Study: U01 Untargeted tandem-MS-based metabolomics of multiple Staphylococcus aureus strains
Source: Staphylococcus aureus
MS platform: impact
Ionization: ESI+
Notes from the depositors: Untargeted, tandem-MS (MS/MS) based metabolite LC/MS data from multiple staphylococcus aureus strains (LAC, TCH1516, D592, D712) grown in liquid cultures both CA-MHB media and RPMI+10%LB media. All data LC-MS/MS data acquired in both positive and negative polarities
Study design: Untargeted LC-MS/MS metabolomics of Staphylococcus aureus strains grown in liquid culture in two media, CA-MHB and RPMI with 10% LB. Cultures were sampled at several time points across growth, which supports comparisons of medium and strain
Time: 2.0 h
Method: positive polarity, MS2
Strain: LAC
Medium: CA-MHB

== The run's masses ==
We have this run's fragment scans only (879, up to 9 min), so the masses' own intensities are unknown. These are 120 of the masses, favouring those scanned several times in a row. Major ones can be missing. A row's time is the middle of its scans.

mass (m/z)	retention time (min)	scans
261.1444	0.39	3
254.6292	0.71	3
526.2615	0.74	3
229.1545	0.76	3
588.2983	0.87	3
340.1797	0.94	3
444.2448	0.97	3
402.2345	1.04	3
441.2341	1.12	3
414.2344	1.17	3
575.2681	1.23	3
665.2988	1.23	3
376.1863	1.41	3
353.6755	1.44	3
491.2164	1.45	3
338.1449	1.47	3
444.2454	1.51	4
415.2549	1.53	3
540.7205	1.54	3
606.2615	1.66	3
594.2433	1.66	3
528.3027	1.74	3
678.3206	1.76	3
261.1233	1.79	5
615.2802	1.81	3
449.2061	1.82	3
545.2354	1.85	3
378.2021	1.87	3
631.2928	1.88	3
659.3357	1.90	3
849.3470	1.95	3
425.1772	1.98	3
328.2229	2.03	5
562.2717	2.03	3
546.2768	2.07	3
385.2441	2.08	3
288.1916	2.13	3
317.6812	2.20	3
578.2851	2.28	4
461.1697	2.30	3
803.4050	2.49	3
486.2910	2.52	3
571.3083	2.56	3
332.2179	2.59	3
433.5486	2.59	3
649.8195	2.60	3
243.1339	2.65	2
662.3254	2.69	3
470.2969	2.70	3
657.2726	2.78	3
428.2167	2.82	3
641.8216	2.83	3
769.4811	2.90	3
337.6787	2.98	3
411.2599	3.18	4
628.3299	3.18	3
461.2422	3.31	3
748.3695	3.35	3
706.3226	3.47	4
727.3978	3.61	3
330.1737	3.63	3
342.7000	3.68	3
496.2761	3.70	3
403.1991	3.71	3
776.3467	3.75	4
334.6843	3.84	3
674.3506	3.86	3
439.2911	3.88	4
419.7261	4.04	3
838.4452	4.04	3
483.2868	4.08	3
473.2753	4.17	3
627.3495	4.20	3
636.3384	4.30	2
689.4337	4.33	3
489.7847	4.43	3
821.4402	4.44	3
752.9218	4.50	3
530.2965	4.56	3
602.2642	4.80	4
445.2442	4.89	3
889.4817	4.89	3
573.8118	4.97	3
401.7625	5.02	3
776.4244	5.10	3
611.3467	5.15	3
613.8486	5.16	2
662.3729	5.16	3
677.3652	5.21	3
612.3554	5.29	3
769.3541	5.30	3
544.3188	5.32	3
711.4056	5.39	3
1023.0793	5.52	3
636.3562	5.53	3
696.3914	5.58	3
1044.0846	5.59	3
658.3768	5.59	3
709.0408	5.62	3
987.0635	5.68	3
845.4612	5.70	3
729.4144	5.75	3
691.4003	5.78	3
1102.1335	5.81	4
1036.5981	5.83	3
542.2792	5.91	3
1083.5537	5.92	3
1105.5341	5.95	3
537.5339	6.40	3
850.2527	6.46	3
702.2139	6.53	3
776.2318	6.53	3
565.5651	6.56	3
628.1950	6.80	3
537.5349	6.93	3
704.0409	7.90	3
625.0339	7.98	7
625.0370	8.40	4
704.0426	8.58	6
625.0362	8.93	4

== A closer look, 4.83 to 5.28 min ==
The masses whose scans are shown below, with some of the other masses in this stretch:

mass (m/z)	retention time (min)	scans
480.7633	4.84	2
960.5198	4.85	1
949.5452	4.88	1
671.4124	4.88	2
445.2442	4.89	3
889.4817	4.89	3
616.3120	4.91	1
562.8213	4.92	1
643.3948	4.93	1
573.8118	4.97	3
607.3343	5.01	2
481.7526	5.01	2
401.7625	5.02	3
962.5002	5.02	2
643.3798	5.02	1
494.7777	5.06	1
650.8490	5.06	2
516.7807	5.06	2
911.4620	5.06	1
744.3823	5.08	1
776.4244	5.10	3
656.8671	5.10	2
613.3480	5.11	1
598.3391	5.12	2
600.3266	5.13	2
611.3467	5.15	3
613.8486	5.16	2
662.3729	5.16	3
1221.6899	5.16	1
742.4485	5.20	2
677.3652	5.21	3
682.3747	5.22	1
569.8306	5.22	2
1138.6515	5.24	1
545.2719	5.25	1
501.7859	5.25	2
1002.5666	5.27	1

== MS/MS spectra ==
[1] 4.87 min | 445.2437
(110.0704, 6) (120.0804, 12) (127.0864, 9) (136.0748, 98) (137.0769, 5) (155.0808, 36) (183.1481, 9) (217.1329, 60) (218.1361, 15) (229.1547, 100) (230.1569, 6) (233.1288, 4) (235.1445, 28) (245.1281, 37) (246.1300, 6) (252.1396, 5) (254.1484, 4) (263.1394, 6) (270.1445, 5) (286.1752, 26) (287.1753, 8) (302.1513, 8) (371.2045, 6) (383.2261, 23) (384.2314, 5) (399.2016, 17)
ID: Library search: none. Formula candidates: C23H33N4O5+ 0.11. Neutral losses: C2H6O to 399.2016. Fragments with one fitting formula: 120.0804 C8H10N+.

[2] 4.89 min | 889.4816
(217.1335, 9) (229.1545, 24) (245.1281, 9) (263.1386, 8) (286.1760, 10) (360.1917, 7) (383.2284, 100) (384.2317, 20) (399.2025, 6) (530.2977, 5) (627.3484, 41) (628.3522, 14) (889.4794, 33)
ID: [M+H]+ of C46H64N8O10; a weak lead is CCC(C)C(NC(=O)C1CCCN1C(=O)CNC(=O)C1CCCN1C(=O)C(Cc1ccccc1)NC(=O)C1CCCN1C(=O)C(Cc1ccc(O)cc1)NC(=O)C(N)C(C)C)C(=O)O or something close to it. Class: Carboxylic acids and derivatives.
Candidates for C46H64N8O10 [M+H]+, with the chance of each: 0.38 CCC(C)C(NC(=O)C1CCCN1C(=O)CNC(=O)C1CCCN1C(=O)C(Cc1ccccc1)NC(=O)C1CCCN1C(=O)C(Cc1ccc(O)cc1)NC(=O)C(N)C(C)C)C(=O)O; 0.62 other
Peaks: 217.1335 = C13H17N2O+; 229.1545 = C11H21N2O3+; 263.1386 = C14H19N2O3+; 889.4794 = C46H65N8O10+ precursor

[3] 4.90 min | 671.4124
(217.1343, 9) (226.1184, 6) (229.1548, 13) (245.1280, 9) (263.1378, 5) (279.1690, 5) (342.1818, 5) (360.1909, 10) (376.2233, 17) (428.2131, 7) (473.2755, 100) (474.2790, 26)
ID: [M+H]+ of C35H54N6O7; a weak lead is CC(C)CC(NC(=O)C(Cc1ccccc1)NC(=O)C1CCCN1C(=O)C1CCCN1C(=O)C(NC(=O)C(N)C(C)C)C(C)C)C(=O)O or something close to it.
Peaks: 226.1184 = C10H16N3O3+; 229.1548 = C11H21N2O3+; 245.1280 = C14H17N2O2+; 263.1378 = C14H19N2O3+; 279.1690 = C15H23N2O3+; 473.2755 = C25H37N4O5+

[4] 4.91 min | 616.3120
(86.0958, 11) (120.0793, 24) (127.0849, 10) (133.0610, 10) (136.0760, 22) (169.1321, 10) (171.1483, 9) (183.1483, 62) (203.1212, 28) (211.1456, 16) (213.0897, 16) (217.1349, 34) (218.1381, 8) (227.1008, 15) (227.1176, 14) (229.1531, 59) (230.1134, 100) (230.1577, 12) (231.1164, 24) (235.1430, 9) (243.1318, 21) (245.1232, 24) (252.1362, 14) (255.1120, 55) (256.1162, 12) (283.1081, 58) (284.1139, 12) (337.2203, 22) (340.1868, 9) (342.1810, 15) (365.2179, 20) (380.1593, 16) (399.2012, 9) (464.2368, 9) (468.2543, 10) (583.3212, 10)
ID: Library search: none. No formula scored well. Fragments with one fitting formula: 136.0760 C8H10NO+, 86.0958 C5H12N+. Possible markers: 136.0760 (tyrosine immonium).

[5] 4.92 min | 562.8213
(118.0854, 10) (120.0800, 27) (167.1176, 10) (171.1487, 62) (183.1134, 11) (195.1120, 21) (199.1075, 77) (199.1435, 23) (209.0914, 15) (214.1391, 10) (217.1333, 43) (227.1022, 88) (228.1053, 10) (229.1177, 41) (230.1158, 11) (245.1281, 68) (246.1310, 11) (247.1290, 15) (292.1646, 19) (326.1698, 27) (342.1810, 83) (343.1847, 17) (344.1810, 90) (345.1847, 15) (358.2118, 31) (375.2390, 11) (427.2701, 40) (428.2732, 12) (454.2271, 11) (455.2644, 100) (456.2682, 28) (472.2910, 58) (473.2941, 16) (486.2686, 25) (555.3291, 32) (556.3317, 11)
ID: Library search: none. No formula scored well. Fragments with one fitting formula: 120.0800 C8H10N+, 118.0854 C5H12NO2+. Possible markers: 120.0800 (phenylalanine immonium).

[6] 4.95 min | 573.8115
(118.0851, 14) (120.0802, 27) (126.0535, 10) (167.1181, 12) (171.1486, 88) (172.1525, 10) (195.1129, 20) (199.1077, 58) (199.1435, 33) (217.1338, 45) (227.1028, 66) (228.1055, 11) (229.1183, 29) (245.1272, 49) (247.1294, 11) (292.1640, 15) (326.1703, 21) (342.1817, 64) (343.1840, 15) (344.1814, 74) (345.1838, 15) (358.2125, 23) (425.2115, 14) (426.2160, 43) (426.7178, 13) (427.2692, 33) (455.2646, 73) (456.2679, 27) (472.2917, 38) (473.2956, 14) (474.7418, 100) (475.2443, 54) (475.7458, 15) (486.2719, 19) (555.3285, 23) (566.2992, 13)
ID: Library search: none. No formula scored well. Fragments with one fitting formula: 167.1181 C9H15N2O+, 120.0802 C8H10N+, 118.0851 C5H12NO2+. Possible markers: 120.0802 (phenylalanine immonium).

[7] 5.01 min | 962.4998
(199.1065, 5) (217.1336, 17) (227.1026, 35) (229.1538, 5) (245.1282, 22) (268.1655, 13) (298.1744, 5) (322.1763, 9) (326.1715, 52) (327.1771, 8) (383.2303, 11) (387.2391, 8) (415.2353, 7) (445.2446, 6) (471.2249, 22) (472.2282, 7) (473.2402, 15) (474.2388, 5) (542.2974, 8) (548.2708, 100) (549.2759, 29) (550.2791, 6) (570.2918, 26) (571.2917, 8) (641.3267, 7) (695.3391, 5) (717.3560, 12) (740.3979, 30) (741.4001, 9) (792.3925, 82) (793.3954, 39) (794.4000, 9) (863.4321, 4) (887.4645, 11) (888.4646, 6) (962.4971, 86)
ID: C48H68N9O12+; most likely C48H67N9O12 as [M+H]+. No structure assigned.
Candidates for C48H67N9O12 [M+H]+, with the chance of each: 0.14 CC(NC(=O)C(N)C(C)C)C(=O)N1CCCC1C(=O)NC(Cc1ccccc1)C(=O)N1CCCC1C(=O)NC(CCC(=O)O)C(=O)NC(C(=O)NC(Cc1ccccc1)C(=O)NCC(=O)O)C(C)C (in silico); 0.86 other
Peaks: 199.1065 = C9H15N2O3+; 217.1336 = C13H17N2O+; 229.1538 = C11H21N2O3+; 887.4645 = C46H63N8O10+ loss of C2H5NO2; 962.4971 = C48H68N9O12+ precursor

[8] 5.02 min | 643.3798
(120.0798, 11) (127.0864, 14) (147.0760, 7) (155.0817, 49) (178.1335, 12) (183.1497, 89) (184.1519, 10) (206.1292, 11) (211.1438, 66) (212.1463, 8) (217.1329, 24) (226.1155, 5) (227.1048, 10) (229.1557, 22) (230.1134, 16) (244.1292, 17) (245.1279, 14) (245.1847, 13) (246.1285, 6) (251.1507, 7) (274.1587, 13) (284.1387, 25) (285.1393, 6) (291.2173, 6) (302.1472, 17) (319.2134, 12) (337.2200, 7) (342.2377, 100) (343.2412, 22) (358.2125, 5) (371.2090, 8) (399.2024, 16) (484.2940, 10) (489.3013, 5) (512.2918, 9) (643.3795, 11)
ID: C33H51N6O7+; most likely C33H50N6O7 as [M+H]+. No structure assigned. Class: Polypeptides.
Candidates for C33H50N6O7 [M+H]+, with the chance of each: 0.09 CCC(C)C(NC(=O)C(NC(=O)C1CCCN1C(=O)C(Cc1ccccc1)NC(=O)C1CCCN1C(=O)CN)C(C)CC)C(=O)O; 0.03 CCC(C)C(NC(=O)C1CCCN1C(=O)C(Cc1ccccc1)NC(=O)C1CCCN1C(=O)CN)C(=O)NC(CC(C)C)C(=O)O; 0.88 other
Peaks: 120.0798 = C8H10N+; 127.0864 = C6H11N2O+; 147.0760 = C5H11N2O3+; 155.0817 = C7H11N2O2+; 178.1335 = C10H16N3+; 183.1497 = C10H19N2O+; 211.1438 = C11H19N2O2+; 217.1329 = C13H17N2O+; 227.1048 = C15H15O2+; 245.1279 = C14H17N2O2+; 245.1847 = C12H25N2O3+; 274.1587 = C20H20N+; 284.1387 = C16H18N3O2+; 302.1472 = C16H20N3O3+; 342.2377 = C17H32N3O4+; 399.2024 = C21H27N4O4+; 484.2940 = C31H38N3O2+; 643.3795 = C33H51N6O7+ precursor

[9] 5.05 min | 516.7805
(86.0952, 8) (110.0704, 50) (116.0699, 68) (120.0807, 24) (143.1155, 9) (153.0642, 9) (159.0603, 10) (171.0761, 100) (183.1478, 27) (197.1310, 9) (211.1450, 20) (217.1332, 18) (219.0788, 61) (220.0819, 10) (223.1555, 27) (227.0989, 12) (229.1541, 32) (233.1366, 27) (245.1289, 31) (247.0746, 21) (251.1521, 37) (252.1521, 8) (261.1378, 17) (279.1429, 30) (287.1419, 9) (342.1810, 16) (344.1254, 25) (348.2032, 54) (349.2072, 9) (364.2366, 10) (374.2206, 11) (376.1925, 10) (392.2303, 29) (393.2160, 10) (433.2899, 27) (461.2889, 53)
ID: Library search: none. No formula scored well. Fragments with one fitting formula: 120.0807 C8H10N+, 116.0699 C5H10NO2+, 86.0952 C5H12N+. Possible markers: 120.0807 (phenylalanine immonium).

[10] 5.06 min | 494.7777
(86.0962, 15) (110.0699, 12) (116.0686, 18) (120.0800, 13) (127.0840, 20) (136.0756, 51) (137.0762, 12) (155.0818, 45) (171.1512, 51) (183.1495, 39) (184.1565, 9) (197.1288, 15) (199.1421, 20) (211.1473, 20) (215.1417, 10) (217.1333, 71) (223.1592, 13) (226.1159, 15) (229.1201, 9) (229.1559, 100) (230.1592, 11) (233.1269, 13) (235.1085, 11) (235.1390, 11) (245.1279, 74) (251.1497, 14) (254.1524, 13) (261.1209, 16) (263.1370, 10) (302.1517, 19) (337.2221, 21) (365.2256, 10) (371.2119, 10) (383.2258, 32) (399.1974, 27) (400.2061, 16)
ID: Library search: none. No formula scored well. Fragments with one fitting formula: 120.0800 C8H10N+, 116.0686 C5H10NO2+, 86.0962 C5H12N+. Possible markers: 86.0962 (leucine or isoleucine immonium).

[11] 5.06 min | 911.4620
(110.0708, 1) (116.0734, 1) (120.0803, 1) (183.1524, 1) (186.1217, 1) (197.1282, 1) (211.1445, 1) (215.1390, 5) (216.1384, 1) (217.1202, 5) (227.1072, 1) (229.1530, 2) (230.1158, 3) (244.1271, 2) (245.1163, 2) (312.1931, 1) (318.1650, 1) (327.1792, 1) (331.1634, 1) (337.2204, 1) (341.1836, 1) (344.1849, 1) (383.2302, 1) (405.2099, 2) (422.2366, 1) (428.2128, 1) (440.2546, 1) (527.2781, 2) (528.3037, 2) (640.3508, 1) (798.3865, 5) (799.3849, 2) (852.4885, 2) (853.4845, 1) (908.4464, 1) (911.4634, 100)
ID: C46H64N8NaO10+; most likely C46H64N8O10 as [M+Na]+. No structure assigned. Class: Carboxylic acids and derivatives. Another ion of the same compound would help confirm this.
Peaks: 110.0708 = C5H8N3+; 120.0803 = C8H10N+; 216.1384 = C14H18NO+; 245.1163 = C15H17O3+; 911.4634 = C46H64N8NaO10+ precursor

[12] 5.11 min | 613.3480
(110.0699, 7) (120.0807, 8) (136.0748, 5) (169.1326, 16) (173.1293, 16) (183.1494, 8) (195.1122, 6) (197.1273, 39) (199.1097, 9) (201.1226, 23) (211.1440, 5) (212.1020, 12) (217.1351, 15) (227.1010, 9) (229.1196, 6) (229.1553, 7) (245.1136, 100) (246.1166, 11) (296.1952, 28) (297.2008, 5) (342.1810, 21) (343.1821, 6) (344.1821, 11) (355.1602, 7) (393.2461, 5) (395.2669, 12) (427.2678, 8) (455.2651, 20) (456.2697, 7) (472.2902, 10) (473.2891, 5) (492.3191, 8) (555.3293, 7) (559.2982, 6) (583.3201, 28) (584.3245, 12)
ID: Ion formula probably C29H49N4O10+.
Peaks: 110.0699 = C5H8N3+; 120.0807 = C8H10N+; 136.0748 = C8H10NO+; 169.1326 = C9H17N2O+; 183.1494 = C10H19N2O+; 195.1122 = C10H15N2O2+; 197.1273 = C10H17N2O2+; 199.1097 = C14H15O+; 201.1226 = C9H17N2O3+; 211.1440 = C11H19N2O2+; 212.1020 = C9H14N3O3+; 227.1010 = C10H15N2O4+; 245.1136 = C10H17N2O5+; 296.1952 = C15H26N3O3+; 427.2678 = C23H39O7+; 555.3293 = C28H47N2O9+ loss of CH2N2O; 559.2982 = C25H43N4O10+ loss of C4H6

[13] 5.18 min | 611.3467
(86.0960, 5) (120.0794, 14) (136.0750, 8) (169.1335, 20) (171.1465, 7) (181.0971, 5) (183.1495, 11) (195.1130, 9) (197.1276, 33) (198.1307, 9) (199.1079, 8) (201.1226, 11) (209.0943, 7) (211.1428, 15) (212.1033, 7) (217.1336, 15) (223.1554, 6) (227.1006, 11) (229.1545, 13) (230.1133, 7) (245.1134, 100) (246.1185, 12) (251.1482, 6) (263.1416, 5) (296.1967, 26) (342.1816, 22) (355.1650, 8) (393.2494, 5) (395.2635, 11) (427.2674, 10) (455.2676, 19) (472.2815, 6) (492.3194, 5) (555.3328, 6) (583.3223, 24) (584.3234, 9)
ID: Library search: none. No formula scored well. Fragments with one fitting formula: 169.1335 C9H17N2O+, 86.0960 C5H12N+.

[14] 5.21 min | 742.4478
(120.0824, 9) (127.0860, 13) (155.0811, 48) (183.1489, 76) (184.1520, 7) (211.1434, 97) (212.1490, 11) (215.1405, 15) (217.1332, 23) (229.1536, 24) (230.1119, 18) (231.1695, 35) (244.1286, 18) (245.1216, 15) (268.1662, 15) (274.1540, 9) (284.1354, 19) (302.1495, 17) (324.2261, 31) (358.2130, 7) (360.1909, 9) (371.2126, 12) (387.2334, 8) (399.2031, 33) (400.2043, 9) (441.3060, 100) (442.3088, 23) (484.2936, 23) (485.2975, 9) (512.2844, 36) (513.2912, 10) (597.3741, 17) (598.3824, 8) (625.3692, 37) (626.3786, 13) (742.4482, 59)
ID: [M+H]+ of C38H59N7O8; a weak lead is CCC(C)C(NC(=O)C(NC(=O)C1CCCN1C(=O)C(Cc1ccccc1)NC(=O)C1CCCN1C(=O)CN)C(C)CC)C(=O)NC(C(=O)O)C(C)C or something close to it.
Candidates for C38H59N7O8 [M+H]+, with the chance of each: 0.42 CCC(C)C(NC(=O)C(NC(=O)C1CCCN1C(=O)C(Cc1ccccc1)NC(=O)C1CCCN1C(=O)CN)C(C)CC)C(=O)NC(C(=O)O)C(C)C; 0.12 CCC(C)C(NC(=O)C1CCCN1C(=O)C(Cc1ccccc1)NC(=O)C1CCCN1C(=O)CN)C(=O)NC(CC(C)C)C(=O)NC(C(=O)O)C(C)C; 0.46 other
Peaks: 127.0860 = C6H11N2O+; 155.0811 = C7H11N2O2+; 183.1489 = C10H19N2O+; 211.1434 = C11H19N2O2+; 217.1332 = C13H17N2O+; 229.1536 = C11H21N2O3+; 231.1695 = C11H23N2O3+; 274.1540 = C15H20N3O2+; 324.2261 = C17H30N3O3+; 512.2844 = C27H38N5O5+; 742.4482 = C38H60N7O8+ precursor

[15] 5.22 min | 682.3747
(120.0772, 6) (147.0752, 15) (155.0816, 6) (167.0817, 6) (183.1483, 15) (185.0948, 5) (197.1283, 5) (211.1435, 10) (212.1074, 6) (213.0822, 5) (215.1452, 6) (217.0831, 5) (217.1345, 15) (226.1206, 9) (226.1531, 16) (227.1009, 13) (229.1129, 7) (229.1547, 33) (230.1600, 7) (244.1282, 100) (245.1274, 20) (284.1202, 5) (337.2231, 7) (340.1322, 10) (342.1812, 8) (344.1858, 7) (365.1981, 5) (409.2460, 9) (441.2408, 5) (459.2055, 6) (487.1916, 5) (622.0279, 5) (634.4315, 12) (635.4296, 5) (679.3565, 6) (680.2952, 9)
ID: Ion formula probably C31H52N7O10+.
Peaks: 147.0752 = C5H11N2O3+; 155.0816 = C7H11N2O2+; 167.0817 = C8H11N2O2+; 183.1483 = C10H19N2O+; 185.0948 = C13H13O+; 197.1283 = C10H17N2O2+; 211.1435 = C11H19N2O2+; 213.0822 = C4H13N4O6+; 226.1206 = C15H16NO+; 226.1531 = C11H20N3O2+; 229.1129 = C5H17N4O6+; 229.1547 = C11H21N2O3+; 245.1274 = C14H17N2O2+; 409.2460 = C25H33N2O3+; 459.2055 = C19H31N4O9+

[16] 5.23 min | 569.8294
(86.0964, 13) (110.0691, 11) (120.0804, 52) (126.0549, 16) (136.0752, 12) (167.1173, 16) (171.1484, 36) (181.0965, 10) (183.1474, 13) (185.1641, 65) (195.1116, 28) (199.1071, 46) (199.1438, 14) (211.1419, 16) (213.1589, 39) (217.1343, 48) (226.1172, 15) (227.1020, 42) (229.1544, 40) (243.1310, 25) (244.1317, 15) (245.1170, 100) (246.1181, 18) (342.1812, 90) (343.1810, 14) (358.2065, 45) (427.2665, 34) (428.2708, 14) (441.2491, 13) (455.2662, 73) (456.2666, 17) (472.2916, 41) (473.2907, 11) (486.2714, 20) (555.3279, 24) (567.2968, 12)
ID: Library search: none. No formula scored well. Fragments with one fitting formula: 120.0804 C8H10N+, 86.0964 C5H12N+. Possible markers: 120.0804 (phenylalanine immonium).

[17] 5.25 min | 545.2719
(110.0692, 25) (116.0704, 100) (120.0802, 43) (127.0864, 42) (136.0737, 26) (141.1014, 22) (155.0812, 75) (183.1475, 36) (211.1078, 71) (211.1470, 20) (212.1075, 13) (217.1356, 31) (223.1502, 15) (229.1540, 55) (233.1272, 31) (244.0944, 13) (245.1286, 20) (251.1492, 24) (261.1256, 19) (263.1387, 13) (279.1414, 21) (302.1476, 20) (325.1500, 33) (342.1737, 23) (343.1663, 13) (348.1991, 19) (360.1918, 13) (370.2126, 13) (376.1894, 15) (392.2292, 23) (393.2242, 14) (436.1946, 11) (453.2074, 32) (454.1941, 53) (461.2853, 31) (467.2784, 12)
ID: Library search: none. No formula scored well. Fragments with one fitting formula: 120.0802 C8H10N+, 116.0704 C5H10NO2+. Possible markers: 120.0802 (phenylalanine immonium).

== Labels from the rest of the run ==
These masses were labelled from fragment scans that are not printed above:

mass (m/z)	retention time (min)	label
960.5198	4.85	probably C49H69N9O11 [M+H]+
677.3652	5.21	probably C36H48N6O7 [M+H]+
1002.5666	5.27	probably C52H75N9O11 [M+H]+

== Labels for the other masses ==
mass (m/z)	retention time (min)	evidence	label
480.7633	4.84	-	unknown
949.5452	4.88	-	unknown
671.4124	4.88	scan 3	tentatively CC(C)CC(NC(=O)C(Cc1ccccc1)NC(=O)C1CCCN1C(=O)C1CCCN1C(=O)C(NC(=O)C(N)C(C)C)C(C)C)C(=O)O or an isomer, C35H54N6O7 [M+H]+
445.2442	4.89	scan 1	unknown
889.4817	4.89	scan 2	tentatively CCC(C)C(NC(=O)C1CCCN1C(=O)CNC(=O)C1CCCN1C(=O)C(Cc1ccccc1)NC(=O)C1CCCN1C(=O)C(Cc1ccc(O)cc1)NC(=O)C(N)C(C)C)C(=O)O or an isomer, C46H64N8O10 [M+H]+
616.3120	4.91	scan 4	unknown
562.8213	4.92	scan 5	unknown
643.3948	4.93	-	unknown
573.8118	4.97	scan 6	unknown
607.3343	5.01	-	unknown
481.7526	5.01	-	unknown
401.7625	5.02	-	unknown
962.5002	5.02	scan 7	probably C48H67N9O12 [M+H]+
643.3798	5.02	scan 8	probably C33H50N6O7 [M+H]+
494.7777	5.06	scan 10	unknown
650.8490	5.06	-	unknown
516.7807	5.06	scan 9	unknown
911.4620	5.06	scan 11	probably C46H64N8O10 [M+Na]+
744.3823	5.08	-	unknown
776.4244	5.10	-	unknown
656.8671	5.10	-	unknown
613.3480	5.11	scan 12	tentatively C29H49N4O10+
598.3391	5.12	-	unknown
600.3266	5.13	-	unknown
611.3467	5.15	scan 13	unknown
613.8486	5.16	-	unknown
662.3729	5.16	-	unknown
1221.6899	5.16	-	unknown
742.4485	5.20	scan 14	tentatively CCC(C)C(NC(=O)C(NC(=O)C1CCCN1C(=O)C(Cc1ccccc1)NC(=O)C1CCCN1C(=O)CN)C(C)CC)C(=O)NC(C(=O)O)C(C)C or an isomer, C38H59N7O8 [M+H]+
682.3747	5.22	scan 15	tentatively C31H52N7O10+
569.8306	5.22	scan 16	unknown
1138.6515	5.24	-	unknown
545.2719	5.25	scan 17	unknown
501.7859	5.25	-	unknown